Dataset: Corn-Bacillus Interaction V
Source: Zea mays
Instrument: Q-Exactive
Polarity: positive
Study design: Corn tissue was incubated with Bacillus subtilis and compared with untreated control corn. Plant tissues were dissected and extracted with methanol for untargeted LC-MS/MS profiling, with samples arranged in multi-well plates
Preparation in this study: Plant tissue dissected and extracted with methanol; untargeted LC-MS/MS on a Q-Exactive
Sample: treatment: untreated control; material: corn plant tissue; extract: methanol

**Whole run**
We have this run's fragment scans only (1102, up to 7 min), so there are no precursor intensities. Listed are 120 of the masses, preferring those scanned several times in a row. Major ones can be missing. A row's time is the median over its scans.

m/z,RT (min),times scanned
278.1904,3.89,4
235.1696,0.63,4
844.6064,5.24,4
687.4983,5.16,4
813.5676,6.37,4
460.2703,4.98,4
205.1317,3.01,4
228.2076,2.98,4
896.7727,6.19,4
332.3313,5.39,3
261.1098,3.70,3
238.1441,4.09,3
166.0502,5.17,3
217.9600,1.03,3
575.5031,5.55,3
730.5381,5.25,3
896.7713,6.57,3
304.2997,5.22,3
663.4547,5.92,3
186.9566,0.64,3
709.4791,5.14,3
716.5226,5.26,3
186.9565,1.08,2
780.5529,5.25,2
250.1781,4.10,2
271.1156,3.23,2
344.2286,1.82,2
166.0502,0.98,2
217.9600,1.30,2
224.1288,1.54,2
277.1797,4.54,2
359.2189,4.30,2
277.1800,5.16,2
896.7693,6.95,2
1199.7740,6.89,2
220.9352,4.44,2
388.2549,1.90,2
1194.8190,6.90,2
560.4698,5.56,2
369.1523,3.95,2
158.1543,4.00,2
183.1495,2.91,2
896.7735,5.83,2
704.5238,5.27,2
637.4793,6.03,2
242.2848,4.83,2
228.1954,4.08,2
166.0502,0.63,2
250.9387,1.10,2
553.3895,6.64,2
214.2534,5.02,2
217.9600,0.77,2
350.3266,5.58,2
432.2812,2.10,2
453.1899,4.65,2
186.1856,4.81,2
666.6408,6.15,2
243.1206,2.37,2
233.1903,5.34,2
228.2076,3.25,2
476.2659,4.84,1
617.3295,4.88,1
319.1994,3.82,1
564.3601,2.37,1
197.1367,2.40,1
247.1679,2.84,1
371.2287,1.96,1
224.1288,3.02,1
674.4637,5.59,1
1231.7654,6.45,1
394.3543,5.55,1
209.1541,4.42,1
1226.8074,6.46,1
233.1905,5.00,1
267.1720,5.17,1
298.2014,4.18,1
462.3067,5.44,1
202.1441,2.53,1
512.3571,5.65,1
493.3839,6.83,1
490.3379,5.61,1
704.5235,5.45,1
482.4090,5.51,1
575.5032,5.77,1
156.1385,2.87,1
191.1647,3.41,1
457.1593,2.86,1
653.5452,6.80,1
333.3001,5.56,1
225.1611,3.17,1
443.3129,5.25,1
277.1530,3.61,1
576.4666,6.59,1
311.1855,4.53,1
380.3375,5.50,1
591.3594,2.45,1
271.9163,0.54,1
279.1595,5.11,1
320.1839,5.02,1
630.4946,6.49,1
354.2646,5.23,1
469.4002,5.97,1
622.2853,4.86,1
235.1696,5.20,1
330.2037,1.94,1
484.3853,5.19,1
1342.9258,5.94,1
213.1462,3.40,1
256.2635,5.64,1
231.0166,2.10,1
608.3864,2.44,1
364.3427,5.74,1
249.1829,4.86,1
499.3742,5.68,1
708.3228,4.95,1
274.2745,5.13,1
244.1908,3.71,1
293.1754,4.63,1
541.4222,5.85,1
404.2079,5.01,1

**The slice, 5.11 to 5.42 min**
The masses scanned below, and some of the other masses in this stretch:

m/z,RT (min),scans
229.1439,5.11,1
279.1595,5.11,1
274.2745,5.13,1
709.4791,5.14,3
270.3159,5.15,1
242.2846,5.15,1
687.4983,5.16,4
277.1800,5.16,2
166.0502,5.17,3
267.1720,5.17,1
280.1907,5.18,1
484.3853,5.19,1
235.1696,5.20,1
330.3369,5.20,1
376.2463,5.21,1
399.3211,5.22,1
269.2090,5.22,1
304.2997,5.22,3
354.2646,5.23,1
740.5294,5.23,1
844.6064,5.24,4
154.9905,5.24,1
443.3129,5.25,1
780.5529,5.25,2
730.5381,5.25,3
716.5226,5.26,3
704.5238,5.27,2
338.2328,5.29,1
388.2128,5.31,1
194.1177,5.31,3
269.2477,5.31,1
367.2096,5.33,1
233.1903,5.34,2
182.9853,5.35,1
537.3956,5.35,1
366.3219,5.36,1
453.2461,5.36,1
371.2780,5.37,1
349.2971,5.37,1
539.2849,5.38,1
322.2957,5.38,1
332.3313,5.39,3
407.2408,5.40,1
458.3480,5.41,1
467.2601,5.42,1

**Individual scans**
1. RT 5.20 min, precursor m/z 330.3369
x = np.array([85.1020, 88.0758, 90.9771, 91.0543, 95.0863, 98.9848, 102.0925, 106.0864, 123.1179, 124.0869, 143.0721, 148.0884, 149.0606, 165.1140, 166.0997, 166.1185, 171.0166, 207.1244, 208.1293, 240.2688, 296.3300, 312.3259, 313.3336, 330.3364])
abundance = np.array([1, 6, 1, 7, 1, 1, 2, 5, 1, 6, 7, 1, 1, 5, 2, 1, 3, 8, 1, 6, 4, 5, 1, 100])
Ion formula C20H44NO2+; adduct and structure open. This scan alone may not settle the call.

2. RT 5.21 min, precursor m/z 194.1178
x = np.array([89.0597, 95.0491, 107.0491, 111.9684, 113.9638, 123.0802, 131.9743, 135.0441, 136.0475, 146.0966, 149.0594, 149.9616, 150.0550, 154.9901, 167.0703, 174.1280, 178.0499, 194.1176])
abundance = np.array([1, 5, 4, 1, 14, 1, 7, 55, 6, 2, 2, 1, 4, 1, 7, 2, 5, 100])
Tentative composition C11H16NO2+.
Assigned peaks:
95.0491 = C6H7O+ (loss of C5H9NO)
107.0491 = C7H7O+ (loss of C4H9NO)
135.0441 = C8H7O2+ (loss of C3H9N)
150.0550 = C8H8NO2+ (loss of C3H8)
194.1176 = C11H16NO2+ precursor

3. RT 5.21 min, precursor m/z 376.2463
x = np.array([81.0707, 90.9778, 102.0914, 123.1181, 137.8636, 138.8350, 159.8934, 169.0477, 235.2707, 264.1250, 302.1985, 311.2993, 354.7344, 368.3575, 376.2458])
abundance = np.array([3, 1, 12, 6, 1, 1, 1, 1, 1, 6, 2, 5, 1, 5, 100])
Tentative composition C20H35NNaO4+. This ion alone may not settle the call.

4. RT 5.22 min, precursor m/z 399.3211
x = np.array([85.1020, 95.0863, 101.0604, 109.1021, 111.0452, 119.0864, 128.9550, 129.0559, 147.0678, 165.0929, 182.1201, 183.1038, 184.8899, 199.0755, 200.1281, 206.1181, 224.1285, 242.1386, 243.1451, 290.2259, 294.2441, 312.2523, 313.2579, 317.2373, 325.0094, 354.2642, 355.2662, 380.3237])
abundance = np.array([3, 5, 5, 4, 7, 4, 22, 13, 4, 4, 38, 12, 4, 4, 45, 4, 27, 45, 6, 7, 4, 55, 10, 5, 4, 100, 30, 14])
Tentative composition C22H43N2O4+. This ion alone may not settle the call.
Assigned peaks:
95.0863 = C7H11+
101.0604 = C5H9O2+
183.1038 = C13H13N+•
200.1281 = C10H18NO3+
242.1386 = C12H20NO4+
312.2523 = C18H34NO3+ (loss of C4H9NO)
354.2642 = C20H36NO4+ (loss of C2H7N)

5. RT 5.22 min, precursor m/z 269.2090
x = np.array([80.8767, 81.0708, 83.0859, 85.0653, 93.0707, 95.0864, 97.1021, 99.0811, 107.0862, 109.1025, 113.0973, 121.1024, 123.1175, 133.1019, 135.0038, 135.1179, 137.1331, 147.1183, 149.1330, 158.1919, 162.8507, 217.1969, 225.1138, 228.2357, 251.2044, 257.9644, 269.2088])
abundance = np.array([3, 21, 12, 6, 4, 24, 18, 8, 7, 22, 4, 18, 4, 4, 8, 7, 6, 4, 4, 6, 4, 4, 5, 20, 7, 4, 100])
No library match. No formula scored well.

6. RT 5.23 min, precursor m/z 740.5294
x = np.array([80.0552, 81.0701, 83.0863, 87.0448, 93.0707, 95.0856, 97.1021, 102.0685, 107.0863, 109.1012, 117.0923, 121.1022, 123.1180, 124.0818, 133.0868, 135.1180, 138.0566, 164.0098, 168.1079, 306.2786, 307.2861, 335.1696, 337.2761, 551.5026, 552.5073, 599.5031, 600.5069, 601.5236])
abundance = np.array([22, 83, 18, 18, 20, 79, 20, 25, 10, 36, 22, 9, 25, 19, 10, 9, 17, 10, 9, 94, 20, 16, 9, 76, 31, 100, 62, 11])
Tentative composition C37H70N7O8+. The call may need more than this one scan.
Assigned peaks:
81.0701 = C6H9+
83.0863 = C6H11+
87.0448 = C4H7O2+
93.0707 = C7H9+
95.0856 = C7H11+
97.1021 = C7H13+
107.0863 = C8H11+
109.1012 = C8H13+
121.1022 = C9H13+
306.2786 = C20H36NO+
307.2861 = C18H35N4+
600.5069 = C32H66N5O5+

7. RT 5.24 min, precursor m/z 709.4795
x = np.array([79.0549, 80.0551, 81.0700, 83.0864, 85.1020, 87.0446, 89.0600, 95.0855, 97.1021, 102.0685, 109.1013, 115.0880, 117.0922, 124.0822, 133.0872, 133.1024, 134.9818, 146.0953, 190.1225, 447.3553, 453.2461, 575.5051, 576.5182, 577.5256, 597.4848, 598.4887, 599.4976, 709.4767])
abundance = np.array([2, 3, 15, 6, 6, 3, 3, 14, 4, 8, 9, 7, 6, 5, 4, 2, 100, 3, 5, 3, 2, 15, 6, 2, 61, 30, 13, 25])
Likely formula C38H71O8P ([M+Na]+, ion C38H71NaO8P+). Likely class: Glycerophospholipids.
Assigned peaks:
81.0700 = C6H9+
83.0864 = C6H11+
85.1020 = C6H13+
95.0855 = C7H11+
97.1021 = C7H13+
109.1013 = C8H13+
134.9818 = CH5NaO4P+
575.5051 = C37H67O4+
709.4767 = C38H71NaO8P+ precursor
Candidates for C38H71O8P [M+Na]+, with the chance of each:
CCCCCC=CCC=CCCCCCCCC(=O)OC(COC(=O)CCCCCCCCCCCCCCC)COP(=O)(O)OC, p=0.21
CCCC=CCC=CCCCCCCCC(=O)OC(COC(=O)CCCCCCCCCCCCCCCCC)COP(=O)(O)OC, p=0.04
CCCCCC=CCC=CCCCCCCCCCC(=O)OC(COC(=O)CCCCCCCCCCCCC)COP(=O)(O)OC, p=0.03
CCCCCCC=CCC=CCCCCCCCC(=O)OC(COC(=O)CCCCCCCCCCCCCC)COP(=O)(O)OC, p=0.03
not listed, p=0.69

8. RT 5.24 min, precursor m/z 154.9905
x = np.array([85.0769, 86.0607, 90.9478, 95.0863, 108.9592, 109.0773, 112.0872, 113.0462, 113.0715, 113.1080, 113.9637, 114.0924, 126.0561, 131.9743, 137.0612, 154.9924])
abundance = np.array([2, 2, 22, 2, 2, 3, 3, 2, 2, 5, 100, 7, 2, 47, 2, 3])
Reads as inorganic or metal-containing ion.

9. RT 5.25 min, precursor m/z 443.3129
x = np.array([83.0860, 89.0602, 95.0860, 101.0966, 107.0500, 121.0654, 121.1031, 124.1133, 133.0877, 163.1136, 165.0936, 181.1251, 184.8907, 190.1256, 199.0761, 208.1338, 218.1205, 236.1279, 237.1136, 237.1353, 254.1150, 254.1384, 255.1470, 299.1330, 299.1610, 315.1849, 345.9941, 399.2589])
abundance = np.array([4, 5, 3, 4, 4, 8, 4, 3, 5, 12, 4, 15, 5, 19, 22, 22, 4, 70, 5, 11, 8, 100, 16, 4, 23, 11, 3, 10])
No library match. Tentative formulas, best first: C23H43N2O6+ 0.09.

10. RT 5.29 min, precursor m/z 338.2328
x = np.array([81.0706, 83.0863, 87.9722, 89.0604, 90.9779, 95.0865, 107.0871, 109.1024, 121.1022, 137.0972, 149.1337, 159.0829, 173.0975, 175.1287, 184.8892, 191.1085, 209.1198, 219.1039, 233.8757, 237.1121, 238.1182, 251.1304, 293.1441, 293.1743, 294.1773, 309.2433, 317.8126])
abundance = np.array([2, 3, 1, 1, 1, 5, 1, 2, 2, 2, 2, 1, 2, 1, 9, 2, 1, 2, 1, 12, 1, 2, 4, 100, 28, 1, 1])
Tentative composition C19H32NO4+. This ion alone may not settle the call.
Assigned peaks:
95.0865 = C7H11+
237.1121 = C13H17O4+
293.1743 = C17H25O4+ (loss of C2H7N)

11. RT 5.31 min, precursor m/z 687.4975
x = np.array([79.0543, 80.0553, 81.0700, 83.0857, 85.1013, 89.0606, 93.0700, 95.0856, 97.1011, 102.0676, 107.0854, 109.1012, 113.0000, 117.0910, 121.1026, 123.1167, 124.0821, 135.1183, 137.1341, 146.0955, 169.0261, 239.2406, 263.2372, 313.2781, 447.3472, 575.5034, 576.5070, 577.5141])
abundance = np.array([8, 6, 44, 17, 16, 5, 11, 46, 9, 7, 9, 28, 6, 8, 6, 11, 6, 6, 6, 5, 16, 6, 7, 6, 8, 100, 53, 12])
Comes out with scan 7, and together they fit one molecule, C38H71O8P, as [M+Na]+ there and [M+H]+ here. So this ion is probably C38H72O8P+.
Assigned peaks:
79.0543 = C6H7+
81.0700 = C6H9+
83.0857 = C6H11+
85.1013 = C6H13+
93.0700 = C7H9+
95.0856 = C7H11+
97.1011 = C7H13+
107.0854 = C8H11+
109.1012 = C8H13+
113.0000 = CH6O4P+
117.0910 = C6H13O2+
123.1167 = C9H15+
169.0261 = C4H10O5P+
263.2372 = C18H31O+
447.3472 = C28H47O4+
575.5034 = C37H67O4+
Candidates for C38H71O8P [M+H]+, with the chance of each:
CCCCCC=CCC=CCCCCCCCC(=O)OC(COC(=O)CCCCCCCCCCCCCCC)COP(=O)(O)OC, p=0.21
CCCCCCCC=CCCCCCCCC(=O)OCC(COP(=O)(O)OC)OC(=O)CCCCCCCC=CCCCCCCC, p=0.05
not listed, p=0.74

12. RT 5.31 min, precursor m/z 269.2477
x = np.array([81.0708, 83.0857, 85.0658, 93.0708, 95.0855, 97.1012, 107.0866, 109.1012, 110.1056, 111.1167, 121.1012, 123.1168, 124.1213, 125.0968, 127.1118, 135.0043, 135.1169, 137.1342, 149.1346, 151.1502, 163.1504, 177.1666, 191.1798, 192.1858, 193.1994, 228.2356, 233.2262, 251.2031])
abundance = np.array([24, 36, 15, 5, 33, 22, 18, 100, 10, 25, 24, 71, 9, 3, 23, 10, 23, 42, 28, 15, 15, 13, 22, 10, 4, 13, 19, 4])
Likely formula C17H32O2 ([M+H]+, ion C17H33O2+).
Assigned peaks:
81.0708 = C6H9+
83.0857 = C6H11+
85.0658 = C5H9O+
93.0708 = C7H9+
95.0855 = C7H11+
97.1012 = C7H13+
109.1012 = C8H13+
111.1167 = C8H15+
121.1012 = C9H13+
123.1168 = C9H15+
127.1118 = C8H15O+
135.1169 = C10H15+
191.1798 = C14H23+
233.2262 = C17H29+ (loss of 2 H2O)
Candidates for C17H32O2 [M+H]+, with the chance of each:
CC(O)CC1C(C)(O)CCC2C(C)(C)CCCC21C, p=0.16
not listed, p=0.84

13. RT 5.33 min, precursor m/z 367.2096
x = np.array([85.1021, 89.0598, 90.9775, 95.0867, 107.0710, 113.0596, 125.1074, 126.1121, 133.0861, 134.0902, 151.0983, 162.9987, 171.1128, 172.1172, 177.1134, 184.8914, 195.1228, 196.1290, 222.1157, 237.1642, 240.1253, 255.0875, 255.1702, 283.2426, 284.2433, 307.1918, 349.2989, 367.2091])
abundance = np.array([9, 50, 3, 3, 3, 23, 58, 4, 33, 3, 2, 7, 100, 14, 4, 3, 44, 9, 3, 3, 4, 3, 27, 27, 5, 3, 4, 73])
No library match. No formula scored well.

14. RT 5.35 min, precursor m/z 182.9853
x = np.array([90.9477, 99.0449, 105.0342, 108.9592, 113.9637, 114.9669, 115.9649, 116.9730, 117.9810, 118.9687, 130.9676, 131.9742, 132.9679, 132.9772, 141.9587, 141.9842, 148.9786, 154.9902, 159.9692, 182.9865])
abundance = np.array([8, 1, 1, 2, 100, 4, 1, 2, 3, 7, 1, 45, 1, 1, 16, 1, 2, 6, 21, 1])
Reads as inorganic or metal-containing ion.

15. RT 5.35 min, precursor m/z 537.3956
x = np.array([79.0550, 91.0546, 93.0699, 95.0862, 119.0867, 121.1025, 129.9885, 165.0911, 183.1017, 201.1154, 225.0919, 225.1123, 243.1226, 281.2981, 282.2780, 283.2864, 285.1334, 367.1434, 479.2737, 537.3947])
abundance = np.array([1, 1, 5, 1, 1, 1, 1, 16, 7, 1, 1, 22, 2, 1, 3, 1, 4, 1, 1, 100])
Tentative composition C30H58NaO4S+. This scan alone may not settle the call.

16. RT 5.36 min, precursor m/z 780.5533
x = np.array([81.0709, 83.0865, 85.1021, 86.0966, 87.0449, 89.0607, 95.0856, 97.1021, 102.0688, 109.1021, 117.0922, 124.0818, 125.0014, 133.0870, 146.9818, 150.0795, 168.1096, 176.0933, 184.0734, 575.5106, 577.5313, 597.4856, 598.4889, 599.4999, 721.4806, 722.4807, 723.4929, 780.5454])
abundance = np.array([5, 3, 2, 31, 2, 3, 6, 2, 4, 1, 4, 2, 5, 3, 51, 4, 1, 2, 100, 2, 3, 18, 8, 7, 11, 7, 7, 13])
Tentative composition C42H80NNaO8P+. Likely class: Glycerophospholipids.
Assigned peaks:
81.0709 = C6H9+
86.0966 = C5H12N+
95.0856 = C7H11+
146.9818 = C2H5NaO4P+
599.4999 = C37H68NaO4+
721.4806 = C39H71NaO8P+ (loss of C3H9N)
723.4929 = C39H73NaO8P+ (loss of C3H7N)
780.5454 = C42H80NNaO8P+ precursor

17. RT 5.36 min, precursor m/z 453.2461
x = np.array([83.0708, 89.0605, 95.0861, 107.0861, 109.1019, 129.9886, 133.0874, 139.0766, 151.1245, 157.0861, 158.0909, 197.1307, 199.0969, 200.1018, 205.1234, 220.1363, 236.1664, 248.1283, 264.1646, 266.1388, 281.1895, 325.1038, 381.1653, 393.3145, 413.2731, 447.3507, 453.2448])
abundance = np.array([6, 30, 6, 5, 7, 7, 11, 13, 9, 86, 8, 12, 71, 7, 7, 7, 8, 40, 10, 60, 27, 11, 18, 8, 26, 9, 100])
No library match. No formula scored well.

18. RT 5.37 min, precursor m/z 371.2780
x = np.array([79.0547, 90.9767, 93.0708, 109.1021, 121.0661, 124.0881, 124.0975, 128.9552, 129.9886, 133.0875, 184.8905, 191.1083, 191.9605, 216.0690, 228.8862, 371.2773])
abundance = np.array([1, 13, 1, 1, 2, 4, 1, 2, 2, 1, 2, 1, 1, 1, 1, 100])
Tentative composition C19H40NaO5+. This ion alone may not settle the call.

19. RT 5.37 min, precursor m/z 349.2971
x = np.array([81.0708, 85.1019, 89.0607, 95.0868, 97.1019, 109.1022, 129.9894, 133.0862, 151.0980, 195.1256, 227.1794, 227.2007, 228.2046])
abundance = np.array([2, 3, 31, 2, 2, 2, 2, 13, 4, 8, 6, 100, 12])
Tentative composition C19H41O5+. Some main peaks are unassigned, so the spectrum may be mixed.

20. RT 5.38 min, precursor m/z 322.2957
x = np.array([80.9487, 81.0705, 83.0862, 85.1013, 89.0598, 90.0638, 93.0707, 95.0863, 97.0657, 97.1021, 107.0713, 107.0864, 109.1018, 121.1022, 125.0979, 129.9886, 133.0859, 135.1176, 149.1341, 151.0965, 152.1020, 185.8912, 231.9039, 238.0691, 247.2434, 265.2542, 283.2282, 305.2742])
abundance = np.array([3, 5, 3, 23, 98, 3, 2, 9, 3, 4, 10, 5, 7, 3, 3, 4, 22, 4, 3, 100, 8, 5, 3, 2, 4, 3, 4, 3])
[M+NH4]+ of C17H36O4; a weak lead is 2-[2-(2-undecoxyethoxy)ethoxy]ethanol, CCCCCCCCCCCOCCOCCOCCO or something close to it.
Assigned peaks:
81.0705 = C6H9+
85.1013 = C6H13+
95.0863 = C7H11+
97.1021 = C7H13+
107.0713 = C4H11O3+
107.0864 = C8H11+
109.1018 = C8H13+
151.0965 = C6H15O4+

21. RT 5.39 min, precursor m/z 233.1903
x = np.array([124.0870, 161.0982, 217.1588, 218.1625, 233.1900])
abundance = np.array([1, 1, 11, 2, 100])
Likely formula C16H24O ([M+H]+, ion C16H25O+).
Assigned peaks:
217.1588 = C15H21O+ (loss of CH4)
233.1900 = C16H25O+ precursor
Candidates for C16H24O [M+H]+, with the chance of each:
1-(3,5-ditert-butylphenyl)ethanone, CC(=O)c1cc(C(C)(C)C)cc(C(C)(C)C)c1, p=0.11
p-Octylacetophenone, CCCCCCCCc1ccc(C(C)=O)cc1, p=0.04
not listed, p=0.85

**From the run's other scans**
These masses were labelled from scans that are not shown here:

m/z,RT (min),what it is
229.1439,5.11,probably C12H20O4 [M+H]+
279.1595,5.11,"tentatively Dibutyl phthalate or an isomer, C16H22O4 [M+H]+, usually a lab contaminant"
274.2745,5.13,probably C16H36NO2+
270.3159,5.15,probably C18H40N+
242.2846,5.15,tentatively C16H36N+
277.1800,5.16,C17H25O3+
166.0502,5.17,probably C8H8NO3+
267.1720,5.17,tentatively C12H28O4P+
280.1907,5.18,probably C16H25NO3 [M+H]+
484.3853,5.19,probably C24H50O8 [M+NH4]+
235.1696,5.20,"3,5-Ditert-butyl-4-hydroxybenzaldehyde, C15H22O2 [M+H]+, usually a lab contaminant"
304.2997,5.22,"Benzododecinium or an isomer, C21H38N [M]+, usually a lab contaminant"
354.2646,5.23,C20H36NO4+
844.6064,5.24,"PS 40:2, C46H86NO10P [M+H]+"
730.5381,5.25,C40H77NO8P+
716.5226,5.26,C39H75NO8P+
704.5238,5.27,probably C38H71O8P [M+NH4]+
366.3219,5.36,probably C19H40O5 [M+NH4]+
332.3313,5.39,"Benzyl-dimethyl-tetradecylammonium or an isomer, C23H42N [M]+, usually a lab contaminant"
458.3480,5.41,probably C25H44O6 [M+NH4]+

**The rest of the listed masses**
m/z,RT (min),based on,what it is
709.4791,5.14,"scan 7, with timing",probably [M+Na]+ of the molecule that gives 687.4983 (C38H71O8P)
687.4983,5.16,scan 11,probably C38H71O8P [M+H]+
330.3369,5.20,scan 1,probably C20H44NO2+
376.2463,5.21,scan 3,tentatively C20H35NNaO4+
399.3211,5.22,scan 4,tentatively C22H43N2O4+
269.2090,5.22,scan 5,unknown
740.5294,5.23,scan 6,tentatively C37H70N7O8+
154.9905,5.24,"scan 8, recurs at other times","probably an inorganic or metal-containing ion (perhaps background, or a peak's tail)"
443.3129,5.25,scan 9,unknown
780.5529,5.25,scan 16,tentatively C42H80NNaO8P+
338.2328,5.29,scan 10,tentatively C19H32NO4+
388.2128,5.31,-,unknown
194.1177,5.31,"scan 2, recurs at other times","tentatively C11H16NO2+ (perhaps background, or a peak's tail)"
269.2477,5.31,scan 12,probably C17H32O2 [M+H]+
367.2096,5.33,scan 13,unknown
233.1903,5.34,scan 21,probably C16H24O [M+H]+
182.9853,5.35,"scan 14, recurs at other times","probably an inorganic or metal-containing ion (perhaps background, or a peak's tail)"
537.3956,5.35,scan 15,tentatively C30H58NaO4S+
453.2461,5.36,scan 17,unknown
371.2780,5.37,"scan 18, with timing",probably [M+Na]+ of the molecule that gives 366.3219 (C19H40O5)
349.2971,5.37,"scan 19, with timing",probably [M+H]+ of the molecule that gives 366.3219 (C19H40O5)
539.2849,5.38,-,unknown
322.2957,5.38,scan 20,"tentatively 2-[2-(2-undecoxyethoxy)ethoxy]ethanol or an isomer, C17H36O4 [M+NH4]+, usually a lab contaminant"
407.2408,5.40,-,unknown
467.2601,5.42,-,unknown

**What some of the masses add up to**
- At 5.16 min, 2 masses probably come from one molecule, C38H71O8P: 687.4983 [M+H]+ and 709.4791 [M+Na]+.
- At 5.36 min, 3 masses probably come from one molecule, C19H40O5: 366.3219 [M+NH4]+, 349.2971 [M+H]+ and 371.2780 [M+Na]+.